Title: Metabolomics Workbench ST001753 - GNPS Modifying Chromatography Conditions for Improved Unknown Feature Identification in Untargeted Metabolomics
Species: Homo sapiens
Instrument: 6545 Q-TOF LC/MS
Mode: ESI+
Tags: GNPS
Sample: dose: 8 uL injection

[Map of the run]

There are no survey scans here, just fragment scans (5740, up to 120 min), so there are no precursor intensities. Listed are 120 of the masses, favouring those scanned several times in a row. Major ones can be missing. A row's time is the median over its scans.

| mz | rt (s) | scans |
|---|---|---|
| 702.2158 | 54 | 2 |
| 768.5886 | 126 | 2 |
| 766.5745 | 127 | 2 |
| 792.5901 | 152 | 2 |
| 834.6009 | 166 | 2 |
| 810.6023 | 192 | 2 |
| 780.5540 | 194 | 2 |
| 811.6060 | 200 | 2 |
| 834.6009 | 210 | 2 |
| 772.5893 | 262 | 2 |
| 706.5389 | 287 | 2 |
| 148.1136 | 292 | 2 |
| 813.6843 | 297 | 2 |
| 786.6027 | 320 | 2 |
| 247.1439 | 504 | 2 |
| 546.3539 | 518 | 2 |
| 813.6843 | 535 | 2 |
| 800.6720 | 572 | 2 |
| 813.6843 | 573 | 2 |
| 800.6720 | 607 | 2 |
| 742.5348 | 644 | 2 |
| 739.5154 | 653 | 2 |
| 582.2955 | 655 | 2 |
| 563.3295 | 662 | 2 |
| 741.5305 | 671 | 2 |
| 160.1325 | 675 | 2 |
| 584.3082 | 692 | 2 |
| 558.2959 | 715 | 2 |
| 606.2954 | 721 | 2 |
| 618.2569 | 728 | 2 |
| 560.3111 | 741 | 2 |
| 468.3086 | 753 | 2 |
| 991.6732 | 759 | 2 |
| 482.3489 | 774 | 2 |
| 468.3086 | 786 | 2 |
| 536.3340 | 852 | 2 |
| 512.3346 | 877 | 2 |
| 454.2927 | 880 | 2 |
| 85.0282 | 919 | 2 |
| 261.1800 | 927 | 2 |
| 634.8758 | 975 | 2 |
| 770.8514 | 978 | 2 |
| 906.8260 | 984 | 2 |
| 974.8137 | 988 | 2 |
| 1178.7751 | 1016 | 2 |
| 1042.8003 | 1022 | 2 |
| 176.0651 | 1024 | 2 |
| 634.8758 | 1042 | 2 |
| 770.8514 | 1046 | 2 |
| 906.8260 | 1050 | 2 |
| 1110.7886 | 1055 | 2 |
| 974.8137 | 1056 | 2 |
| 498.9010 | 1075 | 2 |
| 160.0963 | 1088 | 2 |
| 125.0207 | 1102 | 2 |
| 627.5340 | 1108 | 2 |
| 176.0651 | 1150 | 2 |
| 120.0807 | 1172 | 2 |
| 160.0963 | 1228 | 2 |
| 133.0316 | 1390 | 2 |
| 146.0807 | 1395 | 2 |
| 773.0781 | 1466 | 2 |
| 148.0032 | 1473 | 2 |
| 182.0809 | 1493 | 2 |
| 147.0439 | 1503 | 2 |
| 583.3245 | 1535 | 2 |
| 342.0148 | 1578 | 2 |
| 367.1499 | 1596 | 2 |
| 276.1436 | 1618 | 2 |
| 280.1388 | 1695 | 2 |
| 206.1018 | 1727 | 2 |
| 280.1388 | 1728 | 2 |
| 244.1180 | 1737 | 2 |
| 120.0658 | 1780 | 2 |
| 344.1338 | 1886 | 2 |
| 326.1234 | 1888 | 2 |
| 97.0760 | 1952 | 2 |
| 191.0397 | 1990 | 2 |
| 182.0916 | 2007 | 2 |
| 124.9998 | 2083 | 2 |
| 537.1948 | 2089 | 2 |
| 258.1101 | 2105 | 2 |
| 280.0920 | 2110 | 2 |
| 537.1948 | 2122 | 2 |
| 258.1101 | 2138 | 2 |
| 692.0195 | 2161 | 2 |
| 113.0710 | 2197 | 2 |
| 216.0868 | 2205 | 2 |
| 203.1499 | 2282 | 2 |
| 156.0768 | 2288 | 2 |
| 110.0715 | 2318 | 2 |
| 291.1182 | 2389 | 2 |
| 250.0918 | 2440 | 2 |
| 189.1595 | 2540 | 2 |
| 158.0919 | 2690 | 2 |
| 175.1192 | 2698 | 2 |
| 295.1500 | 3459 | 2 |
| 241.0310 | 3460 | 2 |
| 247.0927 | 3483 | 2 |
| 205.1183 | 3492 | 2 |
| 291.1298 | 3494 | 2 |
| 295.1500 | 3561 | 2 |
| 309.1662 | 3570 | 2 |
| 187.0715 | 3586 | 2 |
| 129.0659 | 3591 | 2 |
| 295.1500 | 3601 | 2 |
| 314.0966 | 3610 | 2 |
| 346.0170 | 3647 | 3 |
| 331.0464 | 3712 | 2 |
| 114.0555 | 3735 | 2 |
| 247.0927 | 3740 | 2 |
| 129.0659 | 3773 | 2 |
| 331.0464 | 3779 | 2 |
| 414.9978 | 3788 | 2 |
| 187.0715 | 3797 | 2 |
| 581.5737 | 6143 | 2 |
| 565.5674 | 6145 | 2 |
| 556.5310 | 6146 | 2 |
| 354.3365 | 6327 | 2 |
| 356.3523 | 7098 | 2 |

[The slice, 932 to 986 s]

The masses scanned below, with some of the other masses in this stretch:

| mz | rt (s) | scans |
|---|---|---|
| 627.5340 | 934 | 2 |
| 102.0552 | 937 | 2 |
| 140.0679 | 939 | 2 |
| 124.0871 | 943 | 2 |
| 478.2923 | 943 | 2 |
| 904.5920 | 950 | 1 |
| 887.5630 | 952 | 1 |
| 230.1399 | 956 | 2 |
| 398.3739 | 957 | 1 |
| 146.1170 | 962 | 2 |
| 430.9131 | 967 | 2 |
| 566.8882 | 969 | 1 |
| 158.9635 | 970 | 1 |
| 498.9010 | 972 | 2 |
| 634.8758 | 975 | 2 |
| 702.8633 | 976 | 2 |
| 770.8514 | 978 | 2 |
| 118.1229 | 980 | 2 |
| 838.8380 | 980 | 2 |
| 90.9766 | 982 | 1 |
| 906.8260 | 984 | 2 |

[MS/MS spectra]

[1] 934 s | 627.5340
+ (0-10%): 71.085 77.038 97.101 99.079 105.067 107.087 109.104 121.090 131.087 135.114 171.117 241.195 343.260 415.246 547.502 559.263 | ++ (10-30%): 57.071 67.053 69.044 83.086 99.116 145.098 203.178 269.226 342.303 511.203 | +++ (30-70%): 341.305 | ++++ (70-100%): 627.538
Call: Best ion formula, uncertain: C41H71O4+.

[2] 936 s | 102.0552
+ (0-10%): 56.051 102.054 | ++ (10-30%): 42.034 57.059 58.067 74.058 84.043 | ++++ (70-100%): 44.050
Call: Likely formula C4H7NO2 ([M+H]+, ion C4H8NO2+). This scan alone may not settle the call. Confidence 0.87.
Structure candidates for C4H7NO2 [M+H]+, most likely first:
- 3-(dimethylamino)oxiran-2-one, CN(C)C1OC1=O: 9%
- 1-methylaziridine-2-carboxylic acid, CN1CC1C(=O)O: 6%
- not listed: 85%
Assigned peaks:
- m/z 42.034 C2H4N+ loss of C2H4O2
- m/z 44.050 C2H6N+ loss of C2H2O2
- m/z 102.054 C4H8NO2+ precursor

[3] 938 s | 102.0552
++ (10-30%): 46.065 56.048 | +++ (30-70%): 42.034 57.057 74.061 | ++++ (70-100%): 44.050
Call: Likely formula C4H7NO2 ([M+H]+, ion C4H8NO2+). Confidence 0.91.
Structure candidates for C4H7NO2 [M+H]+, most likely first:
- 3-(dimethylamino)oxiran-2-one, CN(C)C1OC1=O: 10%
- 1-methylaziridine-2-carboxylic acid, CN1CC1C(=O)O: 7%
- not listed: 83%
Assigned peaks:
- m/z 42.034 C2H4N+ loss of C2H4O2
- m/z 44.050 C2H6N+ loss of C2H2O2
- m/z 46.065 C2H8N+ loss of C2O2
- m/z 74.061 C3H8NO+ loss of CO

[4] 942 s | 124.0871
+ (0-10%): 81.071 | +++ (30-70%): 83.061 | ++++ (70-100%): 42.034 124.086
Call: The ion is C6H10N3+. Confidence 1.00.
Assigned peaks:
- m/z 42.034 C2H4N+ loss of C4H6N2
- m/z 83.061 C4H7N2+ loss of C2H3N
- m/z 124.086 C6H10N3+ precursor

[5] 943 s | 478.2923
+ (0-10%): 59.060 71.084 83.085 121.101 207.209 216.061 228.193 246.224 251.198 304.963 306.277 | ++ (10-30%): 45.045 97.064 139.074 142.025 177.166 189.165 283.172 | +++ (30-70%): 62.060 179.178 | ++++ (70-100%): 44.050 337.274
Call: [M+H]+ of LPE 18:2, C23H44NO7P (rule-based lipid annotation). The chain is known only by its carbons and double bonds.
Assigned peaks:
- m/z 44.050 C2H6N+
- m/z 62.060 C2H8NO+
- m/z 83.085 C6H11+
- m/z 97.064 C6H9O+
- m/z 121.101 C9H13+
- m/z 142.025 C2H9NO4P+
- m/z 306.277 C20H36NO+
- m/z 337.274 C21H37O3+

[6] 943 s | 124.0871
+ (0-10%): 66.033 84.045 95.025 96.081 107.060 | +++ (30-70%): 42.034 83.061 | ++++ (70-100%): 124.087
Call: The ion is C6H10N3+. Confidence 0.98.
Assigned peaks:
- m/z 42.034 C2H4N+ loss of C4H6N2
- m/z 66.033 C4H4N+ loss of C2H6N2
- m/z 83.061 C4H7N2+ loss of C2H3N
- m/z 107.060 C6H7N2+ loss of NH3
- m/z 124.087 C6H10N3+ precursor

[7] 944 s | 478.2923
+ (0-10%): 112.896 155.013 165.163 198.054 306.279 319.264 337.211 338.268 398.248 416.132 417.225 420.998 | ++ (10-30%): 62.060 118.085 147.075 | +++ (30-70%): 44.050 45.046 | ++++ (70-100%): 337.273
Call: Level 3: LPE 18:2 | C23H44NO7P | [M+H]+. The chain is known only by its carbons and double bonds.
Assigned peaks:
- m/z 44.050 C2H6N+
- m/z 62.060 C2H8NO+
- m/z 118.085 C5H12NO2+
- m/z 165.163 C12H21+
- m/z 198.054 C12H8NO2+
- m/z 306.279 C20H36NO+
- m/z 319.264 C21H35O2+
- m/z 337.273 C21H37O3+
- m/z 338.268 C20H36NO3+

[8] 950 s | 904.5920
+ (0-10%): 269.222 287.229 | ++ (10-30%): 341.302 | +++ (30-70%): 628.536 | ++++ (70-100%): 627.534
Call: [M+NH4]+ of PI 38:4, C47H83O13P (rule-based lipid annotation). Sum composition; the individual chains are not resolved.
Assigned peaks:
- m/z 627.534 C41H71O4+

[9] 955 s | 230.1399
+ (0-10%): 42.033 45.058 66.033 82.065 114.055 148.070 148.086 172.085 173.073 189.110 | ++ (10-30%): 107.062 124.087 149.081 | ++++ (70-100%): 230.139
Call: The ion is C12H16N5+. This scan alone may not settle the call.

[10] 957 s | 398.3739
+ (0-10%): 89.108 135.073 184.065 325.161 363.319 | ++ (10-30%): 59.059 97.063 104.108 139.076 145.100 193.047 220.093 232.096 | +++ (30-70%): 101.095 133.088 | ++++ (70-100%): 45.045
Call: Low-mass fragments fit 145.100 C11H13+, 139.076 C8H11O2+. Formula candidates: C23H48N3O2+, score 0.45. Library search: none.

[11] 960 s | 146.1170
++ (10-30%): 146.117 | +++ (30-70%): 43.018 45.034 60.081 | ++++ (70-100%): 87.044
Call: Likely formula C7H16NO2 ([M]+, ion C7H16NO2+). Confidence 0.90.
Structure candidates for C7H16NO2 [M]+, most likely first:
- Deoxycarnitine, C[N+](C)(C)CCCC(=O)O: 50%
- Acetylcholine, CC(=O)OCC[N+](C)(C)C: 10%
- not listed: 40%
Assigned peaks:
- m/z 43.018 C2H3O+
- m/z 45.034 C2H5O+
- m/z 60.081 C3H10N+ loss of C4H6O2
- m/z 87.044 C4H7O2+ loss of C3H9N
- m/z 146.117 C7H16NO2+ precursor

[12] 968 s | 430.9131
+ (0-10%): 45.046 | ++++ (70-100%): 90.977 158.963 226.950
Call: Reads as salt cluster ion. Confidence 0.84.

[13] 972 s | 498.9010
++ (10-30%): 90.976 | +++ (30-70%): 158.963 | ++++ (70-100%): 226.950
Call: Reads as salt cluster ion. Confidence 0.80.

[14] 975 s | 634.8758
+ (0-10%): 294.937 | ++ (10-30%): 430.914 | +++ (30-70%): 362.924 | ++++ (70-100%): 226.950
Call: Reads as salt cluster ion. Confidence 0.80.

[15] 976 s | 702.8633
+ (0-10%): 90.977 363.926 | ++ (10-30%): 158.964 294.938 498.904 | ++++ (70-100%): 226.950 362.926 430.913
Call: Reads as salt cluster ion. Confidence 0.91.

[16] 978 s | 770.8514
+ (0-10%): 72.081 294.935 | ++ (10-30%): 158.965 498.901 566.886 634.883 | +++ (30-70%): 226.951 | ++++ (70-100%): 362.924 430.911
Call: Reads as salt cluster ion. Confidence 0.90.

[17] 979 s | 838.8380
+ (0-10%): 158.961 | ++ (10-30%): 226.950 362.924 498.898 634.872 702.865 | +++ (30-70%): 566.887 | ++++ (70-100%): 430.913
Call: Reads as salt cluster ion. Confidence 0.92.

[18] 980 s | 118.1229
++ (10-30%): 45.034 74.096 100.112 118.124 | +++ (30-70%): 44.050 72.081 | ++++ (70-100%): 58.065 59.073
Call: Likely N,N-Diethylethanolamine, CCN(CC)CCO (C6H15NO, [M+H]+). Confidence 0.80. Likely class: Organonitrogen compounds.
Structure candidates for C6H15NO [M+H]+, most likely first:
- N,N-Diethylethanolamine, CCN(CC)CCO: 80%
- not listed: 20%
Assigned peaks:
- m/z 44.050 C2H6N+ loss of C4H10O
- m/z 45.034 C2H5O+ loss of C4H11N
- m/z 58.065 C3H8N+ loss of C3H8O
- m/z 72.081 C4H10N+ loss of C2H6O
- m/z 74.096 C4H12N+ loss of C2H4O
- m/z 100.112 C6H14N+ loss of H2O
- m/z 118.124 C6H16NO+ precursor

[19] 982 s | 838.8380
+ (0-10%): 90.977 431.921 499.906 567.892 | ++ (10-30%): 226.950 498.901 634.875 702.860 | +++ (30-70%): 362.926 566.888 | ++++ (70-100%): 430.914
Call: Reads as salt cluster ion. Confidence 0.92.

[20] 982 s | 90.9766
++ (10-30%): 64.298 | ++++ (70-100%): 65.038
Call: Reads as salt cluster ion. This scan alone may not settle the call. Confidence 0.78.

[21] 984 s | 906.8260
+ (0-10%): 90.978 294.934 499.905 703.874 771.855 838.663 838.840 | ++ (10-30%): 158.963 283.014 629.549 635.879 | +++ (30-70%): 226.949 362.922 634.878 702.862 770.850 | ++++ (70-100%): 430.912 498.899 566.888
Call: Reads as salt cluster ion. Confidence 0.70.

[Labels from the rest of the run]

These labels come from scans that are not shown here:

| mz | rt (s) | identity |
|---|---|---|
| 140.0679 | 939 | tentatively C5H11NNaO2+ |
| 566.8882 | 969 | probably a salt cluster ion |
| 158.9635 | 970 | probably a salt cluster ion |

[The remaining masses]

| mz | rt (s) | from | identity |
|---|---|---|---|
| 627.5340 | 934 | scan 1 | tentatively C41H71O4+ |
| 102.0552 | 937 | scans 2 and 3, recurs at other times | probably C4H7NO2 [M+H]+ (perhaps background, or a peak's tail) |
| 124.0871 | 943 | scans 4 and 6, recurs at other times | C6H10N3+ (perhaps background, or a peak's tail) |
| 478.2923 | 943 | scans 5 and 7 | LPE 18:2, C23H44NO7P [M+H]+ |
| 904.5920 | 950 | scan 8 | PI 38:4, C47H83O13P [M+NH4]+ |
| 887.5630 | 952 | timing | probably [M+H]+ of the molecule that gives 904.5920 (PI 38:4) |
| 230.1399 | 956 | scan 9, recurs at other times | probably C12H16N5+ (perhaps background, or a peak's tail) |
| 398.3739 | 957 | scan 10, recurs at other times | unassigned (perhaps background, or a peak's tail) |
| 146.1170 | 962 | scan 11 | probably C7H16NO2 [M]+ |
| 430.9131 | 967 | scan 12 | probably a salt cluster ion |
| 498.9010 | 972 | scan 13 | probably a salt cluster ion |
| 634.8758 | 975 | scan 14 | probably a salt cluster ion |
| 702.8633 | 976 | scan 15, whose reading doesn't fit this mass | unassigned |
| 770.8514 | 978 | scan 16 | probably a salt cluster ion |
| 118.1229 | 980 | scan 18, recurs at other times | likely N,N-Diethylethanolamine, C6H15NO [M+H]+, usually a lab contaminant (perhaps background, or a peak's tail) |
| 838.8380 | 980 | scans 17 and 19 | probably a salt cluster ion |
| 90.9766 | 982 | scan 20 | probably a salt cluster ion |
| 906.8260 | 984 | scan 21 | probably a salt cluster ion |

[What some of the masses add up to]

- At 950 s, 2 masses probably come from one molecule, PI 38:4 (C47H83O13P): 904.5920 [M+NH4]+ and 887.5630 [M+H]+.